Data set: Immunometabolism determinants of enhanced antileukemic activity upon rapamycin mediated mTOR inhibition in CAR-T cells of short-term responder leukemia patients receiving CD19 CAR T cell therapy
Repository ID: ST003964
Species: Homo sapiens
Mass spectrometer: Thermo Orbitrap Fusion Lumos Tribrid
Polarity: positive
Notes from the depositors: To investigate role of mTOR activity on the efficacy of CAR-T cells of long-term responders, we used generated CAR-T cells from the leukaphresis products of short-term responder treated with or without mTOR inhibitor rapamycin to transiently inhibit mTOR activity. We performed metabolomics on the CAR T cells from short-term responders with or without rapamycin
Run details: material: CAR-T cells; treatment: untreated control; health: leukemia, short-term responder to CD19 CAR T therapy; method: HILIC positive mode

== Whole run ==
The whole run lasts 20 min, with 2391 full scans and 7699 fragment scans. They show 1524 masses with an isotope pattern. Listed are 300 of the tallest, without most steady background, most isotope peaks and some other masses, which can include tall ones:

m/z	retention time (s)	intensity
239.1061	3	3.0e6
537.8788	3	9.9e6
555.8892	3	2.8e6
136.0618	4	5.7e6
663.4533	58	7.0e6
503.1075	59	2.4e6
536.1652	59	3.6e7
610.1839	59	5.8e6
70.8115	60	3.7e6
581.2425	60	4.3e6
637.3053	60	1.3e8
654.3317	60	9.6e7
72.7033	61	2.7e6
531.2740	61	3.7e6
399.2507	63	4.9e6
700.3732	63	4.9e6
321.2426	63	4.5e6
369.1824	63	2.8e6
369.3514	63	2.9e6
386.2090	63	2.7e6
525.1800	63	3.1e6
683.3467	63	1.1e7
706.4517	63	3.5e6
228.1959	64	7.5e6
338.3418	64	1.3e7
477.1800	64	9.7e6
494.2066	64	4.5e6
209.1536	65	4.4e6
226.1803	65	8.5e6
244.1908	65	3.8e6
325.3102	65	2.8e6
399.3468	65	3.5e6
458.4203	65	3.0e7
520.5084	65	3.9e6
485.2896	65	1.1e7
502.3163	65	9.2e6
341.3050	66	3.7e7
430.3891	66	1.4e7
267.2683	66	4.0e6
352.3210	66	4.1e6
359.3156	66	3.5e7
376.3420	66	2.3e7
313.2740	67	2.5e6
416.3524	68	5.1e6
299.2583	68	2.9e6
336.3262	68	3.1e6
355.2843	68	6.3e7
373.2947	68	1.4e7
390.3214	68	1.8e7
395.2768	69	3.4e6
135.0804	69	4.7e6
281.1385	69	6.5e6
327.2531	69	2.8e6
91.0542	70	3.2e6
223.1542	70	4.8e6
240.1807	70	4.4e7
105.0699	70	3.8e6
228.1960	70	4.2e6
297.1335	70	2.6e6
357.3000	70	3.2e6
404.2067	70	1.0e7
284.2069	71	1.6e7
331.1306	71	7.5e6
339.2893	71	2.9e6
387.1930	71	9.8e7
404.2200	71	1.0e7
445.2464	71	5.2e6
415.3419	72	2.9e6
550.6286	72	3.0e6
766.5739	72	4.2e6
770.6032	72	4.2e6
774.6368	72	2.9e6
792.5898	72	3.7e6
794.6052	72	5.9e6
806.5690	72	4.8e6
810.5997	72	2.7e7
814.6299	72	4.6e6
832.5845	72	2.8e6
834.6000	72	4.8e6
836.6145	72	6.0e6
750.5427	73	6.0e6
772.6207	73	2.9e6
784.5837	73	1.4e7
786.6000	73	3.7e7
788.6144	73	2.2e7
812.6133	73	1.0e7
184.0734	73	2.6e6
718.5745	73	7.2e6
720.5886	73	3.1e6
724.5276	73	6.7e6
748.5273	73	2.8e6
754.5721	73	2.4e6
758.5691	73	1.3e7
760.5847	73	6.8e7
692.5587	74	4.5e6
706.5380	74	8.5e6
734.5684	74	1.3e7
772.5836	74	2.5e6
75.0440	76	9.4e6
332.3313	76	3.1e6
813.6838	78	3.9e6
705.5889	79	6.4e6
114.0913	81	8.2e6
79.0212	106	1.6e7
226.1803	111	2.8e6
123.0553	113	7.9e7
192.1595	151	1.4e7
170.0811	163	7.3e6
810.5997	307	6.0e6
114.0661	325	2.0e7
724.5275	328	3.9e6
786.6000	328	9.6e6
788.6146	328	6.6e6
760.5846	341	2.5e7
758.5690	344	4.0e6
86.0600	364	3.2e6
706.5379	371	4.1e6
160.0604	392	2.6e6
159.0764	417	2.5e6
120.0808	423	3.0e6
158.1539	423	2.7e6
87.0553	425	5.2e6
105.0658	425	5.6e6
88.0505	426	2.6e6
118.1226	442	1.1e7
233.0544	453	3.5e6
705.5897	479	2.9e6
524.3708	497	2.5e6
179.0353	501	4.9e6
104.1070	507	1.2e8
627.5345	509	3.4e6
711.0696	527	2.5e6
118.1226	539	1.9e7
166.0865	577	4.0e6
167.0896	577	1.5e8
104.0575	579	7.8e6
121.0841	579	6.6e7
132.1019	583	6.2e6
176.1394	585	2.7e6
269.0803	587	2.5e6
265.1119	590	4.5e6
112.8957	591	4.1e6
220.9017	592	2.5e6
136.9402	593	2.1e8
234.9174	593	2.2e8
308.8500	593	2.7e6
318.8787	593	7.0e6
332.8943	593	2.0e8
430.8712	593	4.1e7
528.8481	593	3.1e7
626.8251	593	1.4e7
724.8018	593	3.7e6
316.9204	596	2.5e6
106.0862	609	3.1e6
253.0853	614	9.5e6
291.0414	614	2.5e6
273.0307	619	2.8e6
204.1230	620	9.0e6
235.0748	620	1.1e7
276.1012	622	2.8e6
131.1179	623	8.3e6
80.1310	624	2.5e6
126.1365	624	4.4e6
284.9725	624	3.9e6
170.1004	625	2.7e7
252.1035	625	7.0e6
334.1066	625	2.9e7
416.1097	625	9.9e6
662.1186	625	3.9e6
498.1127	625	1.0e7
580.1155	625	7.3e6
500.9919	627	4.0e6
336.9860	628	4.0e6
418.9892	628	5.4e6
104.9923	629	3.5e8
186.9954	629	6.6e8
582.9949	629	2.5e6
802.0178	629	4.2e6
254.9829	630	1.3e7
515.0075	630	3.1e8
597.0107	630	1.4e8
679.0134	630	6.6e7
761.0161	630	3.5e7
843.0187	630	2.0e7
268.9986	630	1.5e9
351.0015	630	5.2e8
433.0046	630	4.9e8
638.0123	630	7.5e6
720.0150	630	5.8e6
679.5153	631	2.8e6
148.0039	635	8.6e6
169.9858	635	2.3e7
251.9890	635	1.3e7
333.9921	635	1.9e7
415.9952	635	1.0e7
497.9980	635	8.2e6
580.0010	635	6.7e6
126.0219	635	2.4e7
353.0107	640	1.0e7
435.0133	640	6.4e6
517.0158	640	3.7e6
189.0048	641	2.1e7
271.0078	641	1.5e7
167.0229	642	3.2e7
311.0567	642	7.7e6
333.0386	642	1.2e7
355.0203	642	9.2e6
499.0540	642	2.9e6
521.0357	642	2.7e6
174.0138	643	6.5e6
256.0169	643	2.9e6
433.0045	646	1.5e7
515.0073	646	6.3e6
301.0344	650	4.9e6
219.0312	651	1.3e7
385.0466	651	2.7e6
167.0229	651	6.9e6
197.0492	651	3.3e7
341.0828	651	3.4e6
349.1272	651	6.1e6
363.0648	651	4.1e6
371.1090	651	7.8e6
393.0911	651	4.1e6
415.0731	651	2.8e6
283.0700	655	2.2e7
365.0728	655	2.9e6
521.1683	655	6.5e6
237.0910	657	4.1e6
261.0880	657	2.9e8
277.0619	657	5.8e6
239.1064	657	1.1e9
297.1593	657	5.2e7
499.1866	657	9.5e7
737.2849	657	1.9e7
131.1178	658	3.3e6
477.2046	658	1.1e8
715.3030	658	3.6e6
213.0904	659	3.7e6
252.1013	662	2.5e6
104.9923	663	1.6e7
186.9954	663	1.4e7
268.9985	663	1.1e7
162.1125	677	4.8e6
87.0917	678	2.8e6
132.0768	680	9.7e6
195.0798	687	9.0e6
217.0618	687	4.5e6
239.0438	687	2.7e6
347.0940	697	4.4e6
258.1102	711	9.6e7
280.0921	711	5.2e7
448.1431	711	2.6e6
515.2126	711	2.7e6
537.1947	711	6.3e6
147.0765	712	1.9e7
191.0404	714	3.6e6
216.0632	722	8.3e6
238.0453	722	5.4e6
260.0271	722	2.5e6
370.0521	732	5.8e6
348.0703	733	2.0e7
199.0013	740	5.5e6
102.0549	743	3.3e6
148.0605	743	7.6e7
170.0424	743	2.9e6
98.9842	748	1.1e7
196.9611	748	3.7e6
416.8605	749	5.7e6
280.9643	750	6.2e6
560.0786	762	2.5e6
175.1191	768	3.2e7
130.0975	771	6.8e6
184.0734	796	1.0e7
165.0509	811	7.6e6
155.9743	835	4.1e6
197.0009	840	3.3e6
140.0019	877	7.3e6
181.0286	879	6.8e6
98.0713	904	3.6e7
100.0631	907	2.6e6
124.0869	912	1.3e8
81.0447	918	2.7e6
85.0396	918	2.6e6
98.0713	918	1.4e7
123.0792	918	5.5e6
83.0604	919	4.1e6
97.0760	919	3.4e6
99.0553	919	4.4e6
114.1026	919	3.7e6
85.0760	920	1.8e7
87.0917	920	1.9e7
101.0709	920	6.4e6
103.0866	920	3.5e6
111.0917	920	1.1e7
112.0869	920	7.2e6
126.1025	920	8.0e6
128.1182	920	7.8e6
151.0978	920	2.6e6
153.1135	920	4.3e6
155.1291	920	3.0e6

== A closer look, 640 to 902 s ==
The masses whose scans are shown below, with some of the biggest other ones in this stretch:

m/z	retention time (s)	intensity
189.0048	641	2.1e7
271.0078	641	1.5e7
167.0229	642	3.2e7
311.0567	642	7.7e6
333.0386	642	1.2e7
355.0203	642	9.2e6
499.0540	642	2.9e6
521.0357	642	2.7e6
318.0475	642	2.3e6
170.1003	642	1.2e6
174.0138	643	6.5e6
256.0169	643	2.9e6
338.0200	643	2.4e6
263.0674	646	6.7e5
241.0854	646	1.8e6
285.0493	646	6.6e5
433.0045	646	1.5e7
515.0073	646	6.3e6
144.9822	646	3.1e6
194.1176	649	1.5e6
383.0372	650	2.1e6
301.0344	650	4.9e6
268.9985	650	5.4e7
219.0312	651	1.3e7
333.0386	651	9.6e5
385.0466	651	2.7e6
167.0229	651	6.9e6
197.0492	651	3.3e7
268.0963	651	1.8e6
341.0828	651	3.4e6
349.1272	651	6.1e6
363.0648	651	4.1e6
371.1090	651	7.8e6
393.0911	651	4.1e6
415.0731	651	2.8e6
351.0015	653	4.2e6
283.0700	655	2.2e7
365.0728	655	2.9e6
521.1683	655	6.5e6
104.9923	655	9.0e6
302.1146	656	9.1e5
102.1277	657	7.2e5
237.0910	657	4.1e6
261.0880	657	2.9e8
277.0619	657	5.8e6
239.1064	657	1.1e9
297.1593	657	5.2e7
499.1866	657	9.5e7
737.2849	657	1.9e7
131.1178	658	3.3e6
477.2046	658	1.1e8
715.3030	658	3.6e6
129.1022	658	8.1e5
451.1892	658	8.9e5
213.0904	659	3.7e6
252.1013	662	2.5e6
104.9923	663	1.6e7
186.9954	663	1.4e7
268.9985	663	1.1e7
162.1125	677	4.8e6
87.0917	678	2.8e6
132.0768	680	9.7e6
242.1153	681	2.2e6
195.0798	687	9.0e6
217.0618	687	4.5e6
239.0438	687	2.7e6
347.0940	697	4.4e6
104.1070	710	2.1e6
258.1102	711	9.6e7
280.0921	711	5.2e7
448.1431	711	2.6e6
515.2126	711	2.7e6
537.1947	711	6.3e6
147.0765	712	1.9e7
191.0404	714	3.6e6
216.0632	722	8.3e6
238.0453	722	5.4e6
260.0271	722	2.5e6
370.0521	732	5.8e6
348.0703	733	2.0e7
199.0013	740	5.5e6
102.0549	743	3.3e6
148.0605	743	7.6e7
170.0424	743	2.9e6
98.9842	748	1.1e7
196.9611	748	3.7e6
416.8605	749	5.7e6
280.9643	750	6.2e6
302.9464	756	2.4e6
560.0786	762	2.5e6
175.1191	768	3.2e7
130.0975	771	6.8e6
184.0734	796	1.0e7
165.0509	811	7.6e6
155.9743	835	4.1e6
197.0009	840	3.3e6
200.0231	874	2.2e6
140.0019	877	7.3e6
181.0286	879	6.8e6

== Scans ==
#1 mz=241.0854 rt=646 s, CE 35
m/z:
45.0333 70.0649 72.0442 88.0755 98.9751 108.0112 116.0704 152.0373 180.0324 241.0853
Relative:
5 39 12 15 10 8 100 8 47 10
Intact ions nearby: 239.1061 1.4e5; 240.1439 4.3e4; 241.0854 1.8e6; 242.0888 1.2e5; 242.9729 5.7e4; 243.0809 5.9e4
C7H17N2O5S+; most likely C7H16N2O5S as [M+H]+. No structure assigned.
Possible structures for C7H16N2O5S [M+H]+ (probability):
  O=CN(CCO)CCNCCS(=O)(=O)O (in silico) (22%)
  other (78%)
Assigned peaks:
  45.0333: C2H5O+
  70.0649: C4H8N+
  72.0442: C3H6NO+
  88.0755: C4H10NO+
  98.9751: H3O4S+
  108.0112: C2H6NO2S+
  116.0704: C5H10NO2+
  152.0373: C4H10NO3S+
  180.0324: C5H10NO4S+
  241.0853: C7H17N2O5S+ precursor

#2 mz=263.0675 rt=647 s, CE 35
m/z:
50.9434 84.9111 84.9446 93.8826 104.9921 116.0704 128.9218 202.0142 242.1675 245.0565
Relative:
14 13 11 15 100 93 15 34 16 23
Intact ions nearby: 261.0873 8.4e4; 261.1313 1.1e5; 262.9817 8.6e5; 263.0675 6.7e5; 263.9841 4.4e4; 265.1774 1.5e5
Comes out with scan 1, and the two masses fit one molecule, C7H16N2O5S, as [M+H]+ there and [M+Na]+ here. That would make the ion C7H16N2NaO5S+.
Assigned peaks:
  116.0704: C5H10NO2+
  202.0142: C5H9NNaO4S+
  245.0565: C7H14N2NaO4S+

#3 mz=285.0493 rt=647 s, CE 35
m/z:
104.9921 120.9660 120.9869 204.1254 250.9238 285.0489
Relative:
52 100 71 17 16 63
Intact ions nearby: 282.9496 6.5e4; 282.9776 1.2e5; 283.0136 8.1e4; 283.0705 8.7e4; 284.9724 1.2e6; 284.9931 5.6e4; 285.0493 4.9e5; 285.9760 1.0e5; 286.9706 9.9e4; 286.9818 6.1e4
Comes out with scan 1, and the two masses fit one molecule, C7H16N2O5S, as [M+H]+ there and [M+2Na-H]+ here. Going by this scan only: Likely inorganic or metal-containing ion. The spectrum may be mixed.

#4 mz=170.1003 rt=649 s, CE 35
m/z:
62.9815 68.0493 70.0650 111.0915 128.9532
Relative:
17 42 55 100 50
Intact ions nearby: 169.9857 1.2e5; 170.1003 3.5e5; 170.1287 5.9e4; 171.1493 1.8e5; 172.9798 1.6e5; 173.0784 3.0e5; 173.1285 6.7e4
Low-mass fragments fit 70.0650 C4H8N+, 68.0493 C4H6N+.

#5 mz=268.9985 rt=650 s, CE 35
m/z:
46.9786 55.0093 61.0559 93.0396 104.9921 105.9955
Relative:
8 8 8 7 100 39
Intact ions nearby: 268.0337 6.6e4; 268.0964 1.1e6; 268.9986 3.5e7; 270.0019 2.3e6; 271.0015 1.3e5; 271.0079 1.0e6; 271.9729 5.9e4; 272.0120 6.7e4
Probably not a sample metabolite as such: salt cluster ion, C6H9O6Na4+. This scan alone may not settle the call.

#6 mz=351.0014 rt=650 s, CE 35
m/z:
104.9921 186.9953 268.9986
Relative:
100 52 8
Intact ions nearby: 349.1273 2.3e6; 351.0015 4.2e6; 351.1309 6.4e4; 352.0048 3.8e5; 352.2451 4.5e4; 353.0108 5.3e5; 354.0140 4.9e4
Probably not a sample metabolite as such: salt cluster ion, C8H12O8Na5+.

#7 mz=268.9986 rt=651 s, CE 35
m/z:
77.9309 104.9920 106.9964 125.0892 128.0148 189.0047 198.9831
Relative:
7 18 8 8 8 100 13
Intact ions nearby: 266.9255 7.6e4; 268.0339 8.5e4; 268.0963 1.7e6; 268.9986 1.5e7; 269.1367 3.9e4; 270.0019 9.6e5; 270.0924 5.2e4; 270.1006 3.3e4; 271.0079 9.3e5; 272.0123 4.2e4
Probably not a sample metabolite as such: salt cluster ion, C6H9O6Na4+. This scan alone may not settle the call.

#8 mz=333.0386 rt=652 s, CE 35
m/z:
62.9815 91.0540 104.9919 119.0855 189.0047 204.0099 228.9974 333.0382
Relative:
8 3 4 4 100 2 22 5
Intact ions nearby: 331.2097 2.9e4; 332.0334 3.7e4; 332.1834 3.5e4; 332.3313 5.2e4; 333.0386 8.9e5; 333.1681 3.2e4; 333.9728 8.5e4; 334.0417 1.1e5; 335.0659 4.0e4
Ranked ion formulas (unconfirmed): C11H13N2O8S+, score 0.72. Top candidate: [M+H]+ of C11H12N2O8S. If C11H13N2O8S+: assigned product ions: 228.9974 C8H5O8+, 119.0855 C9H11+.

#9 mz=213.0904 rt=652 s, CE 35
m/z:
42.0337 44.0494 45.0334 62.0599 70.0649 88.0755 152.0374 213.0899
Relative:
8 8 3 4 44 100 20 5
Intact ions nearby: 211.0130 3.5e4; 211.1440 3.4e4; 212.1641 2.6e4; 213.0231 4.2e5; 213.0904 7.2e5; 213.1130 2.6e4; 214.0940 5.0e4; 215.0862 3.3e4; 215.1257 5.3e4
Likely 2-[2-(2-hydroxyethylamino)ethylamino]ethanesulfonic acid, O=S(=O)(O)CCNCCNCCO (C6H16N2O4S, [M+H]+). Class: Organic sulfonic acids and derivatives.
Possible structures for C6H16N2O4S [M+H]+ (probability):
  2-[2-(2-hydroxyethylamino)ethylamino]ethanesulfonic acid, O=S(=O)(O)CCNCCNCCO (75%)
  other (25%)
Assigned peaks:
  42.0337: C2H4N+
  44.0494: C2H6N+
  62.0599: C2H8NO+
  70.0649: C4H8N+
  88.0755: C4H10NO+ (piece *CCNCCO)
  152.0374: C4H10NO3S+ (piece *CCNCCS(=O)(=O)O)
  213.0899: C6H17N2O4S+ precursor

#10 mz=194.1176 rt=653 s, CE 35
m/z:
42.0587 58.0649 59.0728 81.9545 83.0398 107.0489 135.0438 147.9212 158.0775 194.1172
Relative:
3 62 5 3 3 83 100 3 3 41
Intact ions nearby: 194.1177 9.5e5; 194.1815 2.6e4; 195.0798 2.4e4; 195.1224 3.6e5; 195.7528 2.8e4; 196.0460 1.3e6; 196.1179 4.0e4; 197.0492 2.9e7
Precursor loses C3H9N to 135.0438. Low-mass fragments fit 107.0489 C7H7O+, 58.0649 C3H8N+.

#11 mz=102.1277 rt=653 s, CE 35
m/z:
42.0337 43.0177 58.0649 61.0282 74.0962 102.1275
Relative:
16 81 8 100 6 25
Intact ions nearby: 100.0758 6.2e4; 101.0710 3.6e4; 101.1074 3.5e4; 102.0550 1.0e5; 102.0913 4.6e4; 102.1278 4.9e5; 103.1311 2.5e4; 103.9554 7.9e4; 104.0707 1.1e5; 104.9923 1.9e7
Ion formula C6H16N+; adduct and structure open. Much of the strong signal is not assigned to this ion.

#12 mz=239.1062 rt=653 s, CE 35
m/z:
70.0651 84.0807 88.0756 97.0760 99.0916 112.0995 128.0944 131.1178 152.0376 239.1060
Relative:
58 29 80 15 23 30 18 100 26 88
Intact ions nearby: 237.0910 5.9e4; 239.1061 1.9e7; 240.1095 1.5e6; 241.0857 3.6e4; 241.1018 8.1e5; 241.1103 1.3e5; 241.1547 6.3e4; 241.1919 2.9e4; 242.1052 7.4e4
4-(2-Hydroxyethyl)-1-piperazineethanesulfonic acid, C8H18N2O4S, [M+H]+, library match (level 2). SMILES C1C[NH+](CCO)CCN1CCS(=O)(=O)[O-] Isomers are not excluded. Compound class: Organoheterocyclic compounds / Diazinanes.
Assigned peaks:
  70.0651: C4H8N+
  84.0807: C5H10N+
  88.0756: C4H10NO+
  97.0760: C5H9N2+
  99.0916: C5H11N2+
  131.1178: C6H15N2O+
  152.0376: C4H10NO3S+
  239.1060: C8H19N2O4S+ precursor

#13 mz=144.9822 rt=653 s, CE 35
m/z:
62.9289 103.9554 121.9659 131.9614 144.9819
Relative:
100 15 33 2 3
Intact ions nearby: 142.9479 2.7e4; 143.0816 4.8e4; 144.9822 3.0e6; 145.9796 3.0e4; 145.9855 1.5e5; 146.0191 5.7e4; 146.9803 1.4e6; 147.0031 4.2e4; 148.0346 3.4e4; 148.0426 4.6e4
Likely inorganic or metal-containing ion.

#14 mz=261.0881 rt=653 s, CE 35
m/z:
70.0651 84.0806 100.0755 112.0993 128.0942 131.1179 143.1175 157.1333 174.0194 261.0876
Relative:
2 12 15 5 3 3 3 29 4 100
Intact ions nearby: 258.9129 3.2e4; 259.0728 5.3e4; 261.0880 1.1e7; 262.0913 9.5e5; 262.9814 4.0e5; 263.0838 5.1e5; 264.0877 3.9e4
Appears at about the same time as scan 12, and the two masses fit one molecule, C8H18N2O4S, as [M+H]+ there and [M+Na]+ here. C8H18N2O4S, seen as [M+Na]+; assigned to 4-(2-Hydroxyethyl)-1-piperazineethanesulfonic acid, O=S(=O)(O)CCN1CCN(CCO)CC1. Class: Diazinanes.
Possible structures for C8H18N2O4S [M+Na]+ (probability):
  4-(2-Hydroxyethyl)-1-piperazineethanesulfonic acid, O=S(=O)(O)CCN1CCN(CCO)CC1 (97%)
  other (3%)
Assigned peaks:
  70.0651: C4H8N+
  84.0806: C5H10N+
  100.0755: C5H10NO+
  131.1179: C6H15N2O+ (piece *N1CCN(CCO)CC1)
  143.1175: C7H15N2O+ (piece *CN1CCN(CCO)CC1)
  157.1333: C8H17N2O+ (piece *CCN1CCN(CCO)CC1)
  174.0194: C4H9NNaO3S+
  261.0876: C8H18N2NaO4S+ precursor

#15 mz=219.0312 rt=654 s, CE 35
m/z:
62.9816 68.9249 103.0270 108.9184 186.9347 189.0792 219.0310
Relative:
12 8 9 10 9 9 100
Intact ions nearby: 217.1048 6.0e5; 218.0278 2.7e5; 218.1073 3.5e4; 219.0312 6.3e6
Likely inorganic or metal-containing ion.

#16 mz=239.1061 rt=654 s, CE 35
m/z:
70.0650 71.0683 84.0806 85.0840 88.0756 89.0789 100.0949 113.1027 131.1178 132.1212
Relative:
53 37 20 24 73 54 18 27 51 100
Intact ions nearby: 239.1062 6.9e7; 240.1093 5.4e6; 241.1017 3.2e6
Ion formula C8H19N2O4S+; adduct and structure open. Much of the strong signal is not assigned to this ion.

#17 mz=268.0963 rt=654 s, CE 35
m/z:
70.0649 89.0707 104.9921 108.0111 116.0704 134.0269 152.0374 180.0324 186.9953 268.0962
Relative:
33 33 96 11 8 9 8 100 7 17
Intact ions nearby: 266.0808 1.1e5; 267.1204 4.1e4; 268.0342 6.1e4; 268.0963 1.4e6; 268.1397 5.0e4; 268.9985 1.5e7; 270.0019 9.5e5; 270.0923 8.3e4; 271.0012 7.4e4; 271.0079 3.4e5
Low-mass fragments fit 116.0704 C5H10NO2+, 89.0707 C3H9N2O+, 70.0649 C4H8N+.

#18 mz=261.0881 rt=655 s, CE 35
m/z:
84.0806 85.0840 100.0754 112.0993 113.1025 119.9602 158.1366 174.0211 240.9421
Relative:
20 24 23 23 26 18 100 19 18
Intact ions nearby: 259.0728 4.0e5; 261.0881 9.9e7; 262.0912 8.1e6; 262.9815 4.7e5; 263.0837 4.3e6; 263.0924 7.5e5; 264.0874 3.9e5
Appears at about the same time as scan 12, and the two masses fit one molecule, C8H18N2O4S, as [M+H]+ there and [M+Na]+ here. That would make the ion C8H18N2NaO4S+.

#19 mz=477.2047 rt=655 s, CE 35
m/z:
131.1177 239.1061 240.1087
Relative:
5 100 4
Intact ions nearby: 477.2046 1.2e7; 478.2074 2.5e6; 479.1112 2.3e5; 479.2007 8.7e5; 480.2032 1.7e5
Appears at about the same time as scan 12, and together they fit one molecule, C8H18N2O4S, as [M+H]+ there and [2M+H]+ here. So this ion is probably C16H37N4O8S2+.
Assigned peaks:
  131.1177: C6H15N2O+

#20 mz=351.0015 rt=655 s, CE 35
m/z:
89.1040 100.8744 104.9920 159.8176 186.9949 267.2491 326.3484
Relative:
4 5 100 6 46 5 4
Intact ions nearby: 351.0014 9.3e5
Probably not a sample metabolite as such: salt cluster ion, C8H12O8Na5+. This scan alone may not settle the call.

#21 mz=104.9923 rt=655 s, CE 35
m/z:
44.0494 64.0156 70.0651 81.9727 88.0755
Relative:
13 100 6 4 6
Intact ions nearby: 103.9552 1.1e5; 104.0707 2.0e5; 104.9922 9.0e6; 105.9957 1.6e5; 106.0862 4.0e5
Not annotated.

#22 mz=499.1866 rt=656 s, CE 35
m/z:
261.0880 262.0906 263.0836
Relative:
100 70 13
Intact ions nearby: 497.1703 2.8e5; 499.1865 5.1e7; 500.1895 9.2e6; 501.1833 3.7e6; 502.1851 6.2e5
Comes out with scan 12, and the two masses fit one molecule, C8H18N2O4S, as [M+H]+ there and [2M+Na]+ here. That would make the ion C16H36N4NaO8S2+.

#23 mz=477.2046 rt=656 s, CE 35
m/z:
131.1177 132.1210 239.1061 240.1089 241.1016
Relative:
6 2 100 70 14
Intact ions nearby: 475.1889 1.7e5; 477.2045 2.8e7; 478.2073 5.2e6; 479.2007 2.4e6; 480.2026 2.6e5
Comes out with scan 12, and together they fit one molecule, C8H18N2O4S, as [M+H]+ there and [2M+H]+ here. The ion is then C16H37N4O8S2+.
Assigned peaks:
  131.1177: C6H15N2O+
  240.1089: C9H22NO2S2+
  241.1016: C7H17N2O7+

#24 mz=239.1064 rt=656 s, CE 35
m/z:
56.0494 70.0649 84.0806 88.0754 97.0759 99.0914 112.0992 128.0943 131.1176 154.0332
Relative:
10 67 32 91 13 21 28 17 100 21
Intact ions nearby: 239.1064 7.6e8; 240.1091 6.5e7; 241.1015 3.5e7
Formula C8H18N2O4S, ion [M+H]+. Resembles 4-(2-Hydroxyethyl)-1-piperazineethanesulfonic acid (N1(CCS(=O)(=O)[O-])CC[NH+](CCO)CC1) but not peak for peak; possibly an isomer. Compound class: Organoheterocyclic compounds > Diazinanes.
Assigned peaks:
  70.0649: C4H8N+
  84.0806: C5H10N+
  88.0754: C4H10NO+
  97.0759: C5H9N2+
  99.0914: C5H11N2+
  131.1176: C6H15N2O+

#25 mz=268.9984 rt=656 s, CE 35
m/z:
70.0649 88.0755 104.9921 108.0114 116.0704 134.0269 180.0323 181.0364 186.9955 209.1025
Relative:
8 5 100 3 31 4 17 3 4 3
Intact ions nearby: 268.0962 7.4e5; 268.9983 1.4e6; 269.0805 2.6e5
Probably not a sample metabolite as such: salt cluster ion, C6H9O6Na4+.

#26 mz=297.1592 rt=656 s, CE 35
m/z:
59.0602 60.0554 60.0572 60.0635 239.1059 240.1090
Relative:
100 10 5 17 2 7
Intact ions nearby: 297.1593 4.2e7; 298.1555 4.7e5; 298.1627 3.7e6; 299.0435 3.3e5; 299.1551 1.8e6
Low-mass fragments fit 59.0602 C2H7N2+. Ranked ion formulas (unconfirmed): C18H21N2O2+, score 0.14.

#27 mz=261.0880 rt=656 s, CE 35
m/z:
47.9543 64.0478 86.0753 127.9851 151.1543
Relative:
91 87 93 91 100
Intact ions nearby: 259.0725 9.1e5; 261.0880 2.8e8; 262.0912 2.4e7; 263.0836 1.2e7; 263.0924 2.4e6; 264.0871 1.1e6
Elutes with scan 12, and together they fit one molecule, C8H18N2O4S, as [M+H]+ there and [M+Na]+ here. The ion is then C8H18N2NaO4S+.

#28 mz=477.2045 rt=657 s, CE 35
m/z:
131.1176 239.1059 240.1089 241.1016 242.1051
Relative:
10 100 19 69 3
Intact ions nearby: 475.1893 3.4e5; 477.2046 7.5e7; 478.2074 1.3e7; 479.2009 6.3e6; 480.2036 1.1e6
Comes out with scan 12, and together they fit one molecule, C8H18N2O4S, as [M+H]+ there and [2M+H]+ here. The ion is then C16H37N4O8S2+.
Assigned peaks:
  131.1176: C6H15N2O+
  241.1016: C7H17N2O7+

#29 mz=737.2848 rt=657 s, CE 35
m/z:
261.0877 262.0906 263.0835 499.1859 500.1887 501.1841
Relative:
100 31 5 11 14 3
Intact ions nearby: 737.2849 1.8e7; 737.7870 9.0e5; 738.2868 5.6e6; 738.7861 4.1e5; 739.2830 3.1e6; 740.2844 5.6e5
Ranked ion formulas (unconfirmed): C26H50N4O18P+, score 0.63. If C26H50N4O18P+: assigned product ions: 500.1887 C19H35NO12P+, 261.0877 C11H18O5P+.

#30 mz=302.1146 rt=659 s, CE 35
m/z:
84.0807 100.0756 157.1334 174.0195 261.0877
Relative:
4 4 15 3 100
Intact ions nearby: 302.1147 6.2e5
Ion formula C10H21N3NaO4S+; adduct and structure open. This ion alone may not settle the call.
Assigned peaks:
  100.0756: C5H10NO+
  157.1334: C8H17N2O+
  261.0877: C8H18N2NaO4S+

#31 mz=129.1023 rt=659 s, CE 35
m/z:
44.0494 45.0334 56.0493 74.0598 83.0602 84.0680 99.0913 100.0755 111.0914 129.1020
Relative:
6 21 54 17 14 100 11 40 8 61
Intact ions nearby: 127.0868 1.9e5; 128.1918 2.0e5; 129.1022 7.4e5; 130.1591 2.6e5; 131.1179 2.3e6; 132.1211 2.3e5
Ion formula C6H13N2O+; adduct and structure open.
Assigned peaks:
  44.0494: C2H6N+
  45.0334: C2H5O+
  56.0493: C3H6N+
  74.0598: C3H8NO+
  83.0602: C4H7N2+
  99.0913: C5H11N2+
  100.0755: C5H10NO+
  111.0914: C6H11N2+
  129.1020: C6H13N2O+ precursor

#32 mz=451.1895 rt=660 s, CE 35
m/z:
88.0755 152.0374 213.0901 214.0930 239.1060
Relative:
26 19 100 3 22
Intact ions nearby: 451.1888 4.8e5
Low-mass fragments fit 88.0755 C4H10NO+. Ranked ion formulas (unconfirmed): C22H31N2O6S+, score 0.44.

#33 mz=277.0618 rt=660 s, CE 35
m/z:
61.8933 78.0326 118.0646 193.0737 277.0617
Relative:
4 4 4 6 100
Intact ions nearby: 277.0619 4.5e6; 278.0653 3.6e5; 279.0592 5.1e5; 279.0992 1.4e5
Elutes with scan 12, and together they fit one molecule, C8H18N2O4S, as [M+H]+ there and [M+K]+ here. C8H18N2O4S, seen as [M+K]+; assigned to 4-(2-Hydroxyethyl)-1-piperazineethanesulfonic acid, O=S(=O)(O)CCN1CCN(CCO)CC1. Class: Diazinanes. This ion alone may not settle the call.
Assigned peaks:
  118.0646: C8H8N+
  193.0737: C8H14KN2O+
  277.0617: C8H18KN2O4S+ precursor

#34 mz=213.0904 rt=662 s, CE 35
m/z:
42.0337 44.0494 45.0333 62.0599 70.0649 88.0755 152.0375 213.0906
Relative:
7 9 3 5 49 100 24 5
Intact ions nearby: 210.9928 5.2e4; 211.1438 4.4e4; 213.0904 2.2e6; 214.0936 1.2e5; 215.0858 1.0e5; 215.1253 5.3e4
Ion formula C6H17N2O4S+; adduct and structure open. Class: Organic sulfonic acids and derivatives.
Assigned peaks:
  42.0337: C2H4N+
  44.0494: C2H6N+
  62.0599: C2H8NO+
  70.0649: C4H8N+
  88.0755: C4H10NO+
  152.0375: C4H10NO3S+
  213.0906: C6H17N2O4S+ precursor

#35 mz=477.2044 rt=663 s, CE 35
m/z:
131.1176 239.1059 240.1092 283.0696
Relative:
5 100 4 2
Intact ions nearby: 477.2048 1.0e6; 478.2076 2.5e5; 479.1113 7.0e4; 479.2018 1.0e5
Comes out with scan 12, and together they fit one molecule, C8H18N2O4S, as [M+H]+ there and [2M+H]+ here. That would make the ion C16H37N4O8S2+.
Assigned peaks:
  131.1176: C6H15N2O+

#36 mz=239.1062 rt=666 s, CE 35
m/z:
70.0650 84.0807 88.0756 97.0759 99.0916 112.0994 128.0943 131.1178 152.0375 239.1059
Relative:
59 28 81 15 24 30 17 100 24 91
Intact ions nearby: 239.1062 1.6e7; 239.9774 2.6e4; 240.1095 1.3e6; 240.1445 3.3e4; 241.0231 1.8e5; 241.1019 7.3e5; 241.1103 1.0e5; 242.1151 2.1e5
4-(2-Hydroxyethyl)-1-piperazineethanesulfonic acid, C8H18N2O4S, [M+H]+, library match (level 2). SMILES O=S(=O)([O-])CCN1CC[NH+](CCO)CC1. Compound class: Diazinanes.
Assigned peaks:
  70.0650: C4H8N+
  84.0807: C5H10N+
  88.0756: C4H10NO+
  97.0759: C5H9N2+
  99.0916: C5H11N2+
  131.1178: C6H15N2O+
  152.0375: C4H10NO3S+
  239.1059: C8H19N2O4S+ precursor

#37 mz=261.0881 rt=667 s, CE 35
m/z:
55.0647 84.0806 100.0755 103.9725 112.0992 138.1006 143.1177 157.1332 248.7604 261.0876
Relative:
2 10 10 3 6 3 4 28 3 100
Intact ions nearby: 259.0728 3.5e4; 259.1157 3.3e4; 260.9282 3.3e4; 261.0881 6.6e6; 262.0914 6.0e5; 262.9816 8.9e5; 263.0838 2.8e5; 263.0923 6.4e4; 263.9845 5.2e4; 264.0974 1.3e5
This mass peaks at the same time as that of scan 12, and together they fit one molecule, C8H18N2O4S, as [M+H]+ there and [M+Na]+ here. C8H18N2O4S, seen as [M+Na]+; assigned to 4-(2-Hydroxyethyl)-1-piperazineethanesulfonic acid, O=S(=O)(O)CCN1CCN(CCO)CC1. Class: Diazinanes.
Possible structures for C8H18N2O4S [M+Na]+ (probability):
  4-(2-Hydroxyethyl)-1-piperazineethanesulfonic acid, O=S(=O)(O)CCN1CCN(CCO)CC1 (94%)
  other (6%)
Assigned peaks:
  84.0806: C5H10N+
  100.0755: C5H10NO+
  143.1177: C7H15N2O+ (piece *CN1CCN(CCO)CC1)
  157.1332: C8H17N2O+ (piece *CCN1CCN(CCO)CC1)
  261.0876: C8H18N2NaO4S+ precursor

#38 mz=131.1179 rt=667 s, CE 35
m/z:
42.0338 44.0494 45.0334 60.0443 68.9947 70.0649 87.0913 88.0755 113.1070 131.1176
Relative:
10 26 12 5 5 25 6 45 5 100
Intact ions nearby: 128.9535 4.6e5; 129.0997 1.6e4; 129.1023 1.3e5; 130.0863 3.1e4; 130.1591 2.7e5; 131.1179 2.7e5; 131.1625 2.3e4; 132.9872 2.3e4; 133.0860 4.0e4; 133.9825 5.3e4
This mass peaks at the same time as that of scan 12, which has this ion among its fragments, so it may be a piece broken off in the ion source. From this scan alone: Tentative: 1-Piperazineethanol (C6H14N2O, [M+H]+), OCCN1CCNCC1, or a close isomer.
Assigned peaks:
  42.0338: C2H4N+
  44.0494: C2H6N+
  45.0334: C2H5O+
  70.0649: C4H8N+
  87.0913: C4H11N2+
  88.0755: C4H10NO+
  113.1070: C6H13N2+
  131.1176: C6H15N2O+ precursor

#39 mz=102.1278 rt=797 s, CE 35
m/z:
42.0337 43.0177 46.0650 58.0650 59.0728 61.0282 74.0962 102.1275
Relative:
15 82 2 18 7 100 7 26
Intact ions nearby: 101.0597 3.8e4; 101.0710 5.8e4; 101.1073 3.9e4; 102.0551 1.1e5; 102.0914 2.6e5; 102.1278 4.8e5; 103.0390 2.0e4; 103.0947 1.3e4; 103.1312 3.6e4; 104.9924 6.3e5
Ion formula C6H16N+; adduct and structure open. Much of the strong signal is not assigned to this ion.

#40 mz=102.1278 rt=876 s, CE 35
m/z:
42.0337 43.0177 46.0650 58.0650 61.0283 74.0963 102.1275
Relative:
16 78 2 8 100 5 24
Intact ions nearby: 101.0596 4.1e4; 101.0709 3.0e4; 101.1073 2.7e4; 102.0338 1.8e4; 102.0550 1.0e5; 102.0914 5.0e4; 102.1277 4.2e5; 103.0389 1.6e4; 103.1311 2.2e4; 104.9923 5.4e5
Ion formula C6H16N+; adduct and structure open. Much of the strong signal is not assigned to this ion.

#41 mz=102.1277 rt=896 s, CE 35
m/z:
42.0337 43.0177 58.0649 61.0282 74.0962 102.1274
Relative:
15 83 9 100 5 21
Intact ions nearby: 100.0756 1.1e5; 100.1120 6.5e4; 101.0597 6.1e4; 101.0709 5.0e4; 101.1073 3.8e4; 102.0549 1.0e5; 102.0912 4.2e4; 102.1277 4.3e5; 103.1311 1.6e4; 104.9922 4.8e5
Ion formula C6H16N+; adduct and structure open. Much of the strong signal is not assigned to this ion.

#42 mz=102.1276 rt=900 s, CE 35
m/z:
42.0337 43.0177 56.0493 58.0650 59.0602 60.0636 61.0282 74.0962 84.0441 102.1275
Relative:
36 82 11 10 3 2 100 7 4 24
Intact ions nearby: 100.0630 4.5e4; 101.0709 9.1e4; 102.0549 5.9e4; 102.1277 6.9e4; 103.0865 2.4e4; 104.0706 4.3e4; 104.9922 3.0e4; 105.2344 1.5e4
Ion formula C6H16N+; adduct and structure open. Much of the strong signal is not assigned to this ion.

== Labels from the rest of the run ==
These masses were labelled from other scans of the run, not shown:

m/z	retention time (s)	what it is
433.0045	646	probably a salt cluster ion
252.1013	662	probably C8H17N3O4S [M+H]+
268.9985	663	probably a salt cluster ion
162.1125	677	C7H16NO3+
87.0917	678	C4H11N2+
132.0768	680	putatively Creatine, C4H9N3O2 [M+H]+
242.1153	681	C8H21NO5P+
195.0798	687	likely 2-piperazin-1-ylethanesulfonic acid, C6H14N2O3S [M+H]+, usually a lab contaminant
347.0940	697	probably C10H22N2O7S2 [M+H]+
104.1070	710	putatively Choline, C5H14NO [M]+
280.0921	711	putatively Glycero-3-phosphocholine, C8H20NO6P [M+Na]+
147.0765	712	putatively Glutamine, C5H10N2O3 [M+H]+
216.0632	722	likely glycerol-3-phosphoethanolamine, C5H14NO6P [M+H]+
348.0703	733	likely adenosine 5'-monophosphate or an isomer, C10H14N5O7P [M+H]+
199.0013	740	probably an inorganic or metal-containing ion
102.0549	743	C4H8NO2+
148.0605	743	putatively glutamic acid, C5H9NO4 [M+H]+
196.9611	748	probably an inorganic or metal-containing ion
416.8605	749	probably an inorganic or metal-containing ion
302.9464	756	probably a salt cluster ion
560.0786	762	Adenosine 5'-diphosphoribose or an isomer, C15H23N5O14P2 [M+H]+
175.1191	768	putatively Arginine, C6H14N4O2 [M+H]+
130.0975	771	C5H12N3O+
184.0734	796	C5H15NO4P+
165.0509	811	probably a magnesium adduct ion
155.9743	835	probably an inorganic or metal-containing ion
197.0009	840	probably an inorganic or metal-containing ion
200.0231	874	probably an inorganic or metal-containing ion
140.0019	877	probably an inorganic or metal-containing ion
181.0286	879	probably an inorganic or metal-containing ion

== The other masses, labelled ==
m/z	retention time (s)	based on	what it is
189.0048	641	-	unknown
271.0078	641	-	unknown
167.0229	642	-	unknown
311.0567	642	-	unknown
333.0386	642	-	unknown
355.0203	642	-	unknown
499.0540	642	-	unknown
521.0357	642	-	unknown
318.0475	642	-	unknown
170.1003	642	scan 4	unknown
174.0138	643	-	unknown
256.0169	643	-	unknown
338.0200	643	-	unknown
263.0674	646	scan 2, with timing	probably [M+Na]+ of the molecule that gives 241.0854 (C7H16N2O5S)
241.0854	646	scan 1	probably C7H16N2O5S [M+H]+
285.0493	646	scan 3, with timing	probably [M+2Na-H]+ of the molecule that gives 241.0854 (C7H16N2O5S)
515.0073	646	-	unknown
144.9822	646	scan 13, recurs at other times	probably an inorganic or metal-containing ion (perhaps background, or a peak's tail)
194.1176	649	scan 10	unknown
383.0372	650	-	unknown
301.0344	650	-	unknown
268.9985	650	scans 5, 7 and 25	probably a salt cluster ion
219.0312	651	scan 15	probably an inorganic or metal-containing ion
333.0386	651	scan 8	unknown
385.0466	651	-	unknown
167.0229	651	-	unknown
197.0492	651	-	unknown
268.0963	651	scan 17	unknown
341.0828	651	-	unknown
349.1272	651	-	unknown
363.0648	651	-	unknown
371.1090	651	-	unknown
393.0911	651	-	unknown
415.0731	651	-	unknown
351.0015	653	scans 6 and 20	probably a salt cluster ion
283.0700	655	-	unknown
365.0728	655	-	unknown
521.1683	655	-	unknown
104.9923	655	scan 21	unknown
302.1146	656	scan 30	probably C10H21N3NaO4S+
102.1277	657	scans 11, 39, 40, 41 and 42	probably C6H16N+ (the spectrum may be mixed)
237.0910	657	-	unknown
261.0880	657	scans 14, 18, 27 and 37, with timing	probably [M+Na]+ of the molecule that gives 239.1064 (C8H18N2O4S), usually a lab contaminant
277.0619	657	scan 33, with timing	probably [M+K]+ of the molecule that gives 239.1064 (C8H18N2O4S), usually a lab contaminant
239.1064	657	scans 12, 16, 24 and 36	putatively 4-(2-Hydroxyethyl)-1-piperazineethanesulfonic acid, C8H18N2O4S [M+H]+, usually a lab contaminant
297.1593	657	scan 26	unknown
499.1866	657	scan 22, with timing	probably [2M+Na]+ of the molecule that gives 239.1064 (C8H18N2O4S), usually a lab contaminant
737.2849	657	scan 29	unknown
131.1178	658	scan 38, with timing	tentatively 1-Piperazineethanol or an isomer, C6H14N2O [M+H]+, usually a lab contaminant, though it may just be an in-source fragment of the molecule that gives 239.1064 (C8H18N2O4S), usually a lab contaminant
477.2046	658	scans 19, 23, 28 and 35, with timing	probably [2M+H]+ of the molecule that gives 239.1064 (C8H18N2O4S), usually a lab contaminant
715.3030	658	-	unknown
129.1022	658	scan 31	C6H13N2O+
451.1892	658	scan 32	unknown
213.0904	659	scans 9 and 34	likely 2-[2-(2-hydroxyethylamino)ethylamino]ethanesulfonic acid, C6H16N2O4S [M+H]+, usually a lab contaminant
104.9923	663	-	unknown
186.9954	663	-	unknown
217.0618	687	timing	probably [M+Na]+ of the molecule that gives 195.0798 (likely 2-piperazin-1-ylethanesulfonic acid), usually a lab contaminant
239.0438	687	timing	probably [M+2Na-H]+ of the molecule that gives 195.0798 (likely 2-piperazin-1-ylethanesulfonic acid), usually a lab contaminant
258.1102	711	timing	probably [M+H]+ of the molecule that gives 280.0921 (putatively Glycero-3-phosphocholine)
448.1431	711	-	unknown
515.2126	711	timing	probably [2M+H]+ of the molecule that gives 280.0921 (putatively Glycero-3-phosphocholine)
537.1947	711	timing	probably [2M+Na]+ of the molecule that gives 280.0921 (putatively Glycero-3-phosphocholine)
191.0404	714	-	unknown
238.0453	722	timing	probably [M+Na]+ of the molecule that gives 216.0632 (likely glycerol-3-phosphoethanolamine)
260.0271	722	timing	probably [M+2Na-H]+ of the molecule that gives 216.0632 (likely glycerol-3-phosphoethanolamine)
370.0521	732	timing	probably [M+Na]+ of the molecule that gives 348.0703 (likely adenosine 5'-monophosphate or an isomer)
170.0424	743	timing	probably [M+Na]+ of the molecule that gives 148.0605 (putatively glutamic acid)
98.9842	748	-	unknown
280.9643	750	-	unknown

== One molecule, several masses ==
- At 646 s, 3 masses probably come from one molecule, C7H16N2O5S: 241.0854 [M+H]+, 263.0674 [M+Na]+ and 285.0493 [M+2Na-H]+.
- At 657 s, 5 masses probably come from one molecule, putatively 4-(2-Hydroxyethyl)-1-piperazineethanesulfonic acid (C8H18N2O4S), usually a lab contaminant: 239.1064 [M+H]+, 261.0880 [M+Na]+, 277.0619 [M+K]+, 477.2046 [2M+H]+ and 499.1866 [2M+Na]+.
- At 687 s, 3 masses probably come from one molecule, likely 2-piperazin-1-ylethanesulfonic acid (C6H14N2O3S), usually a lab contaminant: 195.0798 [M+H]+, 217.0618 [M+Na]+ and 239.0438 [M+2Na-H]+.
- At 711 s, 4 masses probably come from one molecule, putatively Glycero-3-phosphocholine (C8H20NO6P): 280.0921 [M+Na]+, 258.1102 [M+H]+, 515.2126 [2M+H]+ and 537.1947 [2M+Na]+.
- At 722 s, 3 masses probably come from one molecule, likely glycerol-3-phosphoethanolamine (C5H14NO6P): 216.0632 [M+H]+, 238.0453 [M+Na]+ and 260.0271 [M+2Na-H]+.
- At 733 s, 2 masses probably come from one molecule, likely adenosine 5'-monophosphate or an isomer (C10H14N5O7P): 348.0703 [M+H]+ and 370.0521 [M+Na]+.
- At 743 s, 2 masses probably come from one molecule, putatively glutamic acid (C5H9NO4): 148.0605 [M+H]+ and 170.0424 [M+Na]+.